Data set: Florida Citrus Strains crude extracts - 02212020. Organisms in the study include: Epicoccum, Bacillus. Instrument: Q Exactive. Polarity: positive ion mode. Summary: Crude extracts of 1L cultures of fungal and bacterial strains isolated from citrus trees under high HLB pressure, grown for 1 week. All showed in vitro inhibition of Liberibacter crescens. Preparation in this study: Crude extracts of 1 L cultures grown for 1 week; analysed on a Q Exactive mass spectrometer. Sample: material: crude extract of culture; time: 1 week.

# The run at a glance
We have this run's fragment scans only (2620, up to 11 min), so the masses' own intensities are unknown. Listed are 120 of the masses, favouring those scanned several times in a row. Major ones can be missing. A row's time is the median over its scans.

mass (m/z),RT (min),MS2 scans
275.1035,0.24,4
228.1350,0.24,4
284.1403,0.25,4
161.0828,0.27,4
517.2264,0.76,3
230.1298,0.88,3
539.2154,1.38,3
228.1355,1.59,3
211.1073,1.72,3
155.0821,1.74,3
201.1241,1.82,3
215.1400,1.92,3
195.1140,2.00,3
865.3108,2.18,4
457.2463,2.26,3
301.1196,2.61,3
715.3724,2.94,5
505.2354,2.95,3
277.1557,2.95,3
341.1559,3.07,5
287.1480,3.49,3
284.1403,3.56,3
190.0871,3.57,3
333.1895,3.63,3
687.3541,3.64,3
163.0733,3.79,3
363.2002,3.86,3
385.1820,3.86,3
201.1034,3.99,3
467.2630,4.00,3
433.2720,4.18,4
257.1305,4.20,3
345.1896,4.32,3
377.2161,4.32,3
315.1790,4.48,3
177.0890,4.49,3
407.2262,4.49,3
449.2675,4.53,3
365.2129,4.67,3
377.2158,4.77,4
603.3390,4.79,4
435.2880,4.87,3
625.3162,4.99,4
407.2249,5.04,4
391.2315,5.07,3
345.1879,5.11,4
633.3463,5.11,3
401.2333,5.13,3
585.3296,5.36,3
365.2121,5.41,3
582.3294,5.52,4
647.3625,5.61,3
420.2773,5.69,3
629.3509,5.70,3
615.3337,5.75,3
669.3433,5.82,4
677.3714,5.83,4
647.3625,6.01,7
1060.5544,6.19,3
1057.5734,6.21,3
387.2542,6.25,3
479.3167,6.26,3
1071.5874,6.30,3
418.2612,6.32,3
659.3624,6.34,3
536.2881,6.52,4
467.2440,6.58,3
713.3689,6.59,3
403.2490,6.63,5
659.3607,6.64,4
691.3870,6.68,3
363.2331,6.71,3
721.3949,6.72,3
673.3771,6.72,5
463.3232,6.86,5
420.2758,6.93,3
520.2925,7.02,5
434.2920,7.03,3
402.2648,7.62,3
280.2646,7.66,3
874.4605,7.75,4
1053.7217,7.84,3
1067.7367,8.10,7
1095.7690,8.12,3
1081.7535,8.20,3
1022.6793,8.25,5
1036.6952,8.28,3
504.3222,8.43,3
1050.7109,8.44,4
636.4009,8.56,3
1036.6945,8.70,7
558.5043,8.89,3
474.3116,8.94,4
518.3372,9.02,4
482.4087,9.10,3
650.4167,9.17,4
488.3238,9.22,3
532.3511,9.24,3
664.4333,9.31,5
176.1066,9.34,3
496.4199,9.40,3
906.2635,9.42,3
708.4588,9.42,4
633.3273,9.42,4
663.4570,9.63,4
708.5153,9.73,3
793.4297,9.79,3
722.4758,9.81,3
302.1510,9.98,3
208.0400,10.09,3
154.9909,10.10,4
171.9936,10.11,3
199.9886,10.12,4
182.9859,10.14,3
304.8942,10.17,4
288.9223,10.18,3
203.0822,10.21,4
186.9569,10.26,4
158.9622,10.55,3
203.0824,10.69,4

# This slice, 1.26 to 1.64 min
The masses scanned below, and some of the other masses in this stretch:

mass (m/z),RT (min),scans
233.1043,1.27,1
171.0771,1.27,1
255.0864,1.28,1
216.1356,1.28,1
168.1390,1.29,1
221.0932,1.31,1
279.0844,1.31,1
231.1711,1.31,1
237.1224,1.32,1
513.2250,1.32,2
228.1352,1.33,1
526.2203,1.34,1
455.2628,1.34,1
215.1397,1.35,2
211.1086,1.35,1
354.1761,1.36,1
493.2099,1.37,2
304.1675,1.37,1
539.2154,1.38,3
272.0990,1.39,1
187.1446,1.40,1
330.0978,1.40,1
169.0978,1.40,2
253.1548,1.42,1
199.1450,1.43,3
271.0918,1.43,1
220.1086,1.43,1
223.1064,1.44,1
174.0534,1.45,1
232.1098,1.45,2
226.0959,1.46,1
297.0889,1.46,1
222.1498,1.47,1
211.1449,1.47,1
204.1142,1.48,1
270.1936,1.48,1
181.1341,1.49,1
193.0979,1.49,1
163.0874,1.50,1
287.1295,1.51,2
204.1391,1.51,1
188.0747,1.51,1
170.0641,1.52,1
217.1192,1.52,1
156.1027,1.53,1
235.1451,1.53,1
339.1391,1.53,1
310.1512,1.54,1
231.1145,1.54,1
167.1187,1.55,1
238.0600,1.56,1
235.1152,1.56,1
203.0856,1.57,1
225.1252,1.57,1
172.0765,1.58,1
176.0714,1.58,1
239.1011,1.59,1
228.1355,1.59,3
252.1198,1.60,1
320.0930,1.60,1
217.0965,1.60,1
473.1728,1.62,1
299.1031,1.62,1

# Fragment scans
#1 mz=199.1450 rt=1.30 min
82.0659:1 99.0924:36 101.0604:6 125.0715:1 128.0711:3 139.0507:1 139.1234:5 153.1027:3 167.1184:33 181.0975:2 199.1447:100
The ion is C10H19N2O2+. Estimated probability 0.99.
Fragment ions: 99.0924: C5H11N2+; 101.0604: C5H9O2+ loss of C5H10N2; 125.0715: C6H9N2O+ loss of C4H10O; 128.0711: C6H10NO2+ loss of C4H9N; 139.1234: C8H15N2+ loss of C2H4O2; 153.1027: C8H13N2O+ loss of C2H6O; 167.1184: C9H15N2O+ loss of CH4O; 199.1447: precursor

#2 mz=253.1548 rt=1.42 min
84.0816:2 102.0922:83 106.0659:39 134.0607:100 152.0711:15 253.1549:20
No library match. Tentative formulas, best first: C13H21N2O3+ 0.81. If right, neutral C13H20N2O3, [M+H]+. If C13H21N2O3+: assigned ions: 152.0711 C8H10NO2+, 134.0607 C8H8NO+, 106.0659 C7H8N+, 102.0922 C5H12NO+.

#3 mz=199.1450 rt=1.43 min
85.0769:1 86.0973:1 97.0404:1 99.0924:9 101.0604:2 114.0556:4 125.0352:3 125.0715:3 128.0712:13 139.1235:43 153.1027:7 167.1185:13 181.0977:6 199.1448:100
The ion is C10H19N2O2+. Estimated probability 0.99.
Fragment ions: 99.0924: C5H11N2+; 114.0556: C5H8NO2+ loss of C5H11N; 125.0715: C6H9N2O+ loss of C4H10O; 128.0712: C6H10NO2+ loss of C4H9N; 139.1235: C8H15N2+ loss of C2H4O2; 153.1027: C8H13N2O+ loss of C2H6O; 167.1185: C9H15N2O+ loss of CH4O; 199.1448: precursor

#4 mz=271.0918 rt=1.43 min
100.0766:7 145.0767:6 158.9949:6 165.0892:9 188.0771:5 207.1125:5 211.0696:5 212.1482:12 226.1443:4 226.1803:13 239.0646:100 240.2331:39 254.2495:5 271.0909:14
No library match. No formula scored well. Losses from the precursor: CH4O to 239.0646. Fragments with one fitting formula: 145.0767 C9H9N2+, 100.0766 C5H10NO+.

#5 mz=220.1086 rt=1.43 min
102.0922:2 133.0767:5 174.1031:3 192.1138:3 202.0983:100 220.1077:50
C11H14N3O2+; most likely C11H13N3O2 as [M+H]+. No structure assigned. Estimated probability 0.92.
Fragment ions: 133.0767: C8H9N2+ loss of C3H5NO2; 202.0983: C11H12N3O+ loss of H2O; 220.1077: precursor

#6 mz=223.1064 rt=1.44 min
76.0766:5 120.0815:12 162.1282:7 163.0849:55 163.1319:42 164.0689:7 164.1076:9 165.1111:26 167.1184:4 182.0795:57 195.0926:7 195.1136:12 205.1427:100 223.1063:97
The ion is C9H16N2NaO3+. Another ion of the same compound would help confirm this.

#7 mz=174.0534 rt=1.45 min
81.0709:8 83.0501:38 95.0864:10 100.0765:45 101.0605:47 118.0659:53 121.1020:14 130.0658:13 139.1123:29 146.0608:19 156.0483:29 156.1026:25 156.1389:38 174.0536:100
The ion is C8H9NNaO2+. Another ion of the same compound would help confirm this.

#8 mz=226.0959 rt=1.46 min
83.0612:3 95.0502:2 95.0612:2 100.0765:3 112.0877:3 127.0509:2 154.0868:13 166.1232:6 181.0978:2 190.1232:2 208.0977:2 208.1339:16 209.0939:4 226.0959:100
The ion is C11H13N3NaO+. Another ion of the same compound would help confirm this.

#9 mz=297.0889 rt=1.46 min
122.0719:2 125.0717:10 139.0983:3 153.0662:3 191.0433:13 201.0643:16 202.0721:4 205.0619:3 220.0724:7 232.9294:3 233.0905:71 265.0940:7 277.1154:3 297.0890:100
Best ion formula, uncertain: C11H18N2NaO4S+. Estimated probability 0.58.
Fragment ions: 125.0717: C6H9N2O+; 191.0433: C7H8N2NaO3+; 233.0905: C10H14N2NaO3+ loss of CH4OS; 297.0890: precursor

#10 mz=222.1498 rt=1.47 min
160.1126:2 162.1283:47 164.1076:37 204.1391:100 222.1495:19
The ion is C13H20NO2+. Estimated probability 1.00.
Fragment ions: 162.1283: C11H16N+ loss of C2H4O2; 164.1076: C10H14NO+ loss of C3H6O; 204.1391: C13H18NO+ loss of H2O; 222.1495: precursor

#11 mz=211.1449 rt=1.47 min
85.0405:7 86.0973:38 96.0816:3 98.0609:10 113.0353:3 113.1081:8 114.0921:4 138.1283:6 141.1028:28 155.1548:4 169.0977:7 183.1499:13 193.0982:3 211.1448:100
The ion is C11H19N2O2+. Estimated probability 1.00.
Fragment ions: 85.0405: C3H5N2O+; 86.0973: C5H12N+; 96.0816: C6H10N+; 98.0609: C5H8NO+; 113.0353: C4H5N2O2+ loss of C7H14; 113.1081: C6H13N2+ loss of C5H6O2; 114.0921: C6H12NO+ loss of C5H7NO; 138.1283: C9H16N+ loss of C2H3NO2; 141.1028: C7H13N2O+ loss of C4H6O; 155.1548: C9H19N2+ loss of C2O2; 169.0977: C8H13N2O2+ loss of C3H6; 183.1499: C10H19N2O+ loss of CO; 211.1448: precursor

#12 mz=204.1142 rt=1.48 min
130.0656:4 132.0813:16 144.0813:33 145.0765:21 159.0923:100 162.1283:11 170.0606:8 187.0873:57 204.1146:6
Level 2: tryptophanamide | C11H13N3O | [M+H]+ | NC(=O)C(N)Cc1c[nH]c2ccccc12 No standard was run, so an isomer is possible.
Fragment ions: 130.0656: C9H8N+ indolylmethyl (quinolinium); 132.0813: C9H10N+ from *Cc1c[nH]c2ccccc12; 144.0813: C10H10N+ loss of CH4N2O; 145.0765: C9H9N2+ loss of C2H5NO; 159.0923: C10H11N2+ tryptophan immonium; 187.0873: C11H11N2O+ loss of NH3; 204.1146: precursor

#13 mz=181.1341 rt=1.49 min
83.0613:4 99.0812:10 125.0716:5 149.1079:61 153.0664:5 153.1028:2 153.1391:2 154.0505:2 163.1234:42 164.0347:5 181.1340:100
The ion is C10H17N2O+. This scan alone may not settle the call. Estimated probability 0.97.
Fragment ions: 83.0613: C4H7N2+ loss of C6H10O; 99.0812: C6H11O+ loss of C4H6N2; 125.0716: C6H9N2O+ loss of C4H8; 149.1079: C9H13N2+ loss of CH4O; 163.1234: C10H15N2+ loss of H2O; 181.1340: precursor

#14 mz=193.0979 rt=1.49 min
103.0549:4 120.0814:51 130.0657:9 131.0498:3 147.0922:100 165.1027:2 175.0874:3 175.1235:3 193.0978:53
C10H13N2O2+; most likely C10H12N2O2 as [M+H]+. No structure assigned. Estimated probability 0.92. Likely class: Carboxylic acids and derivatives.
Fragment ions: 120.0814: C8H10N+ loss of C2H3NO2; 130.0657: C9H8N+ loss of CH5NO2; 147.0922: C9H11N2+ loss of CH2O2; 193.0978: precursor
Chance of each structure for C10H12N2O2 [M+H]+: 2-(aminomethylideneamino)-3-phenylpropanoic acid, NC=NC(Cc1ccccc1)C(=O)O 0.41; something else 0.59

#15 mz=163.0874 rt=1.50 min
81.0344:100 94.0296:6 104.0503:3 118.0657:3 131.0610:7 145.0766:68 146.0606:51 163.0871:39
The ion is C9H11N2O+. Estimated probability 0.97.
Fragment ions: 81.0344: C5H5O+ loss of C4H6N2; 94.0296: C5H4NO+ loss of C4H7N; 131.0610: C8H7N2+ loss of CH4O; 145.0766: C9H9N2+ loss of H2O; 146.0606: C9H8NO+ loss of NH3; 163.0871: precursor

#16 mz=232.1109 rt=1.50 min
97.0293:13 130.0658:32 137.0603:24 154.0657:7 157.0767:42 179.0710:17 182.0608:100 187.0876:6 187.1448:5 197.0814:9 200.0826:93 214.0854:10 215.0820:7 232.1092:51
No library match. No formula scored well. Fragments with one fitting formula: 130.0658 C9H8N+, 97.0293 C5H5O2+.

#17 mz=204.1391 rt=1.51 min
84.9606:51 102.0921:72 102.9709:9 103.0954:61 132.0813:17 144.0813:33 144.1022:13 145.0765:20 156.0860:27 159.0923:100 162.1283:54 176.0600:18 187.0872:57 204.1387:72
Best ion formula, uncertain: C13H18NO+. Some main peaks are unassigned, so the spectrum may be mixed.

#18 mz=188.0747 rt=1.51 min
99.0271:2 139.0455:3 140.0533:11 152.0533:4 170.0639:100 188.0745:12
C8H14NO2S+; most likely C8H13NO2S as [M+H]+. No structure assigned. Estimated probability 0.99. Likely class: Azoles.
Fragment ions: 140.0533: C7H10NS+ loss of CH4O2; 152.0533: C8H10NS+ loss of 2 H2O; 170.0639: C8H12NOS+ loss of H2O; 188.0745: precursor

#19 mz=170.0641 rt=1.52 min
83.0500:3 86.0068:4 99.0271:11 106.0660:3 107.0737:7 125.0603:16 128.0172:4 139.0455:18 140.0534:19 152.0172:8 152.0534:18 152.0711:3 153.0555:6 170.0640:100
The ion is C8H12NOS+. Estimated probability 1.00.
Fragment ions: 83.0500: C5H7O+ loss of C3H5NS; 86.0068: C3H4NS+ loss of C5H8O; 99.0271: C5H7S+ loss of C3H5NO; 106.0660: C7H8N+ loss of CH4OS; 107.0737: C7H9N+•; 128.0172: C5H6NOS+ loss of C3H6; 139.0455: C7H9NS+•; 140.0534: C7H10NS+ loss of CH2O; 152.0534: C8H10NS+ loss of H2O; 170.0640: precursor

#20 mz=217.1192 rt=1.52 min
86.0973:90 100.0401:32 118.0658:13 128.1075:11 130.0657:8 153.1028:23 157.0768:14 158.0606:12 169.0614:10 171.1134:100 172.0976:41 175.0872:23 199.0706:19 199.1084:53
C9H17N2O4+; most likely C9H16N2O4 as [M+H]+. No structure assigned. Estimated probability 0.85. Likely class: Carboxylic acids and derivatives.
Fragment ions: 86.0973: C5H12N+; 100.0401: C4H6NO2+; 118.0658: C8H8N+; 128.1075: C7H14NO+ loss of C2H3NO3; 153.1028: C8H13N2O+ loss of CH2O2 + H2O; 169.0614: C7H9N2O3+; 171.1134: C8H15N2O2+ loss of CH2O2; 172.0976: C8H14NO3+ loss of CH3NO; 199.1084: C9H15N2O3+ loss of H2O

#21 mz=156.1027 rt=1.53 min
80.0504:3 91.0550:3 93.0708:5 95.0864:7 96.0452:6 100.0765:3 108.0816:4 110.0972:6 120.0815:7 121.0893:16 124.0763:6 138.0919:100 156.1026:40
C8H14NO2+; most likely C8H13NO2 as [M+H]+. No structure assigned. Estimated probability 0.80.
Fragment ions: 93.0708: C7H9+ loss of CH5NO2; 95.0864: C7H11+ loss of CH3NO2; 96.0452: C5H6NO+ loss of C3H8O; 110.0972: C7H12N+ loss of CH2O2; 120.0815: C8H10N+ loss of 2 H2O; 121.0893: C8H11N+•; 124.0763: C7H10NO+ loss of CH4O; 138.0919: C8H12NO+ loss of H2O; 156.1026: precursor

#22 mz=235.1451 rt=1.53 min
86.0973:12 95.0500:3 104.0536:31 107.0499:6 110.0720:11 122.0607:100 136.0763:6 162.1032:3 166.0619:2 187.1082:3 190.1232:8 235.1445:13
Best ion formula, uncertain: C13H19N2O2+. Estimated probability 0.86.
Fragment ions: 86.0973: C5H12N+; 107.0499: C7H7O+; 122.0607: C7H8NO+; 136.0763: C8H10NO+ loss of C5H9NO; 190.1232: C12H16NO+ loss of CH3NO; 235.1445: precursor

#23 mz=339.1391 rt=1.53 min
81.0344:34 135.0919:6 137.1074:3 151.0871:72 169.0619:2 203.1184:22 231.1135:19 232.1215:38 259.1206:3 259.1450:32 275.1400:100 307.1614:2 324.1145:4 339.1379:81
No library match. Tentative formulas, best first: C16H23N2O4S+ 0.30. Fragments with one fitting formula: 151.0871 C8H11N2O+, 135.0919 C8H11N2+, 81.0344 C5H5O+.

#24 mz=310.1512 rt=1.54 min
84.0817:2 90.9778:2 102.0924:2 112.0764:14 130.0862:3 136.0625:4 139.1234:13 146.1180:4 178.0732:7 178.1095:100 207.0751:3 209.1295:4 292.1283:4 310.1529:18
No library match. No formula scored well. Losses from the precursor: C5H8O4 to 178.1095. Fragments with one fitting formula: 139.1234 C8H15N2+, 112.0764 C6H10NO+.

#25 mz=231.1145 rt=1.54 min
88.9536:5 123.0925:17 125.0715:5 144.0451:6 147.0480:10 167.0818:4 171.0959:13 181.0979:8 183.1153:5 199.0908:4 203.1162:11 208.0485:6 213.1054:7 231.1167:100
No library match. No formula scored well. Fragments with one fitting formula: 125.0715 C6H9N2O+, 123.0925 C7H11N2+.

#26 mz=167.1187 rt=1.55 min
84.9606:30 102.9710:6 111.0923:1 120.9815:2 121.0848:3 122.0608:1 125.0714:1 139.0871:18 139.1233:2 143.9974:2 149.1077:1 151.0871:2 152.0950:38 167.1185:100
C9H15N2O+; most likely C9H14N2O as [M+H]+. No structure assigned. Estimated probability 0.98.
Fragment ions: 139.0871: C7H11N2O+ loss of C2H4; 139.1233: C8H15N2+ loss of CO; 151.0871: C8H11N2O+ loss of CH4; 152.0950: C8H12N2O+•; 167.1185: precursor

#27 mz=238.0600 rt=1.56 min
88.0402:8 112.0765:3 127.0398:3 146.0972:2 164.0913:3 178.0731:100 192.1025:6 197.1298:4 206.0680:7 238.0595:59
Best ion formula, uncertain: C11H9N3NaO2+. Another ion of the same compound would help confirm this. Some main peaks are unassigned, so the spectrum may be mixed.

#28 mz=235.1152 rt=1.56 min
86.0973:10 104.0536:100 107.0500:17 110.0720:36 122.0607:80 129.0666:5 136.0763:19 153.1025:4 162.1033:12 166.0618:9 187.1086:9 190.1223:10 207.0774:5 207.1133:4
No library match. No formula scored well. Fragments with one fitting formula: 162.1033 C9H12N3+, 136.0763 C8H10NO+, 107.0500 C7H7O+.

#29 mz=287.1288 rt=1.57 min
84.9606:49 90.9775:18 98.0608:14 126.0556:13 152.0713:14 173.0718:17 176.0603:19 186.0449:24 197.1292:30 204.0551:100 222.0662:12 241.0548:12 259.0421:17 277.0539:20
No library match. No formula scored well. Fragments with one fitting formula: 152.0713 C8H10NO2+, 126.0556 C6H8NO2+, 98.0608 C5H8NO+.

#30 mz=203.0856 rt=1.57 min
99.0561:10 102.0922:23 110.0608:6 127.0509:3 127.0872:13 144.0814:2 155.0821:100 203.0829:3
The ion is C8H15N2O2S+. Estimated probability 0.99.
Fragment ions: 99.0561: C4H7N2O+; 102.0922: C5H12NO+; 110.0608: C6H8NO+ loss of C2H7NOS; 127.0872: C6H11N2O+ loss of C2H4OS; 155.0821: C7H11N2O2+ loss of CH4S

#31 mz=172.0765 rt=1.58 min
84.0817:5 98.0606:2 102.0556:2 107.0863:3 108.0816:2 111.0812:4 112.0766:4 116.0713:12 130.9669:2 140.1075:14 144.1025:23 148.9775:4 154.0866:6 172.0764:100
The ion is C11H10NO+. Another ion of the same compound would help confirm this.

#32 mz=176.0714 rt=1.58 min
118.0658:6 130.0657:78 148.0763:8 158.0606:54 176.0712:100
C10H10NO2+; most likely C10H9NO2 as [M+H]+. No structure assigned. Estimated probability 0.95.
Fragment ions: 118.0658: C8H8N+ loss of C2H2O2; 130.0657: C9H8N+ loss of CH2O2; 148.0763: C9H10NO+ loss of CO; 158.0606: C10H8NO+ loss of H2O; 176.0712: precursor

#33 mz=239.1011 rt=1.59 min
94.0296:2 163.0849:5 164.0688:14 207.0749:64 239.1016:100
Comes out with scan 20, and together they fit one molecule, C9H16N2O4, as [M+H]+ there and [M+Na]+ here. So this ion is probably C9H16N2NaO4+.
Fragment ions: 163.0849: C7H12N2NaO+ loss of C2H4O3; 164.0688: C7H11NNaO2+ loss of C2H5NO2; 207.0749: C8H12N2NaO3+ loss of CH4O; 239.1016: precursor

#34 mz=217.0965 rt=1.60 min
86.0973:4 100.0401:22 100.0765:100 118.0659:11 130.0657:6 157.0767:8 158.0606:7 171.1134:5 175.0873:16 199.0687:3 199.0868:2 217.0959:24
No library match. No formula scored well. Fragments with one fitting formula: 157.0767 C10H9N2+, 130.0657 C9H8N+, 118.0659 C8H8N+, 100.0765 C5H10NO+, 100.0401 C4H6NO2+.

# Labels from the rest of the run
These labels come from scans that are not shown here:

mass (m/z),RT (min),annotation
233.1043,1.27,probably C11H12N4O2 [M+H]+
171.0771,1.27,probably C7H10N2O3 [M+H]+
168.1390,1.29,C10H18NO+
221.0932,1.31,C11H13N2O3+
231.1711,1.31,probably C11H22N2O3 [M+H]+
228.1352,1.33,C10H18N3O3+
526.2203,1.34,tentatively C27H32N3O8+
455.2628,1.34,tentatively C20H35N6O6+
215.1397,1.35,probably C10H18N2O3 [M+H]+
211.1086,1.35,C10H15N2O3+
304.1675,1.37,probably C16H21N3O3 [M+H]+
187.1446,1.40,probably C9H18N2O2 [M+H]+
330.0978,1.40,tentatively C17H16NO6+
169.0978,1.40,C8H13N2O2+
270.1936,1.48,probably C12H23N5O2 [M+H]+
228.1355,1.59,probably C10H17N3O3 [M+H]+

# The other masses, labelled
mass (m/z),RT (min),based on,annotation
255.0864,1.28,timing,probably [M+Na]+ of the molecule that gives 233.1043 (C11H12N4O2)
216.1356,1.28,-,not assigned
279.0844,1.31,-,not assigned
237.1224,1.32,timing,probably [M+Na]+ of the molecule that gives 215.1397 (C10H18N2O3)
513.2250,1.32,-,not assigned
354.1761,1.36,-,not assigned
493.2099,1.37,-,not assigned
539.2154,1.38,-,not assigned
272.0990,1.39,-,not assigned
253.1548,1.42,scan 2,not assigned
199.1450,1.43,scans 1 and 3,C10H19N2O2+
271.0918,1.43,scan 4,not assigned
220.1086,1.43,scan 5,probably C11H13N3O2 [M+H]+
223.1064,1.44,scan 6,probably C9H16N2NaO3+
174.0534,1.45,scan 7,probably C8H9NNaO2+
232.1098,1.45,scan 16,not assigned
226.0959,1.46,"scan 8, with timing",probably [M+Na]+ of the molecule that gives 204.1142 (putatively tryptophanamide)
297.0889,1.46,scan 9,tentatively C11H18N2NaO4S+
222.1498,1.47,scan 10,C13H20NO2+
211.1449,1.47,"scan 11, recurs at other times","C11H19N2O2+ (perhaps background, or a peak's tail)"
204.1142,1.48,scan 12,"putatively tryptophanamide, C11H13N3O [M+H]+"
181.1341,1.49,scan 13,probably C10H17N2O+
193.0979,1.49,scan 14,probably C10H12N2O2 [M+H]+
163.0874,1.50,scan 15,C9H11N2O+
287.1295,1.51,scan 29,not assigned
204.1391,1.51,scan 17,tentatively C13H18NO+ (the spectrum may be mixed)
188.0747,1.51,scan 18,probably C8H13NO2S [M+H]+
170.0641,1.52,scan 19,C8H12NOS+
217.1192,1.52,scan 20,probably C9H16N2O4 [M+H]+
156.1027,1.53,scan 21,probably C8H13NO2 [M+H]+
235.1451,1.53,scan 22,tentatively C13H19N2O2+
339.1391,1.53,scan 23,not assigned
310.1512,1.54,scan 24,not assigned
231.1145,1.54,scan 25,not assigned
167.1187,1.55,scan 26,probably C9H14N2O [M+H]+
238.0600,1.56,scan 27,tentatively C11H9N3NaO2+ (the spectrum may be mixed)
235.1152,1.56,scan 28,not assigned
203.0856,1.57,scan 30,C8H15N2O2S+
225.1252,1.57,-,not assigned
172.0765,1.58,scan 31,probably C11H10NO+
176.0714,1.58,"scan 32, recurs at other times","probably C10H9NO2 [M+H]+ (perhaps background, or a peak's tail)"
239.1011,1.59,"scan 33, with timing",probably [M+Na]+ of the molecule that gives 217.1192 (C9H16N2O4)
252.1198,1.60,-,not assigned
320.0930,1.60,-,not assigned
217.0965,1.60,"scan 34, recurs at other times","not assigned (perhaps background, or a peak's tail)"
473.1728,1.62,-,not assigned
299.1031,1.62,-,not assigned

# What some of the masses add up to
- At 1.27 min, 2 masses probably come from one molecule, C11H12N4O2: 233.1043 [M+H]+ and 255.0864 [M+Na]+.
- At 1.35 min, 2 masses probably come from one molecule, C10H18N2O3: 215.1397 [M+H]+ and 237.1224 [M+Na]+.
- At 1.48 min, 2 masses probably come from one molecule, putatively tryptophanamide (C11H13N3O): 204.1142 [M+H]+ and 226.0959 [M+Na]+.
- At 1.52 min, 2 masses probably come from one molecule, C9H16N2O4: 217.1192 [M+H]+ and 239.1011 [M+Na]+.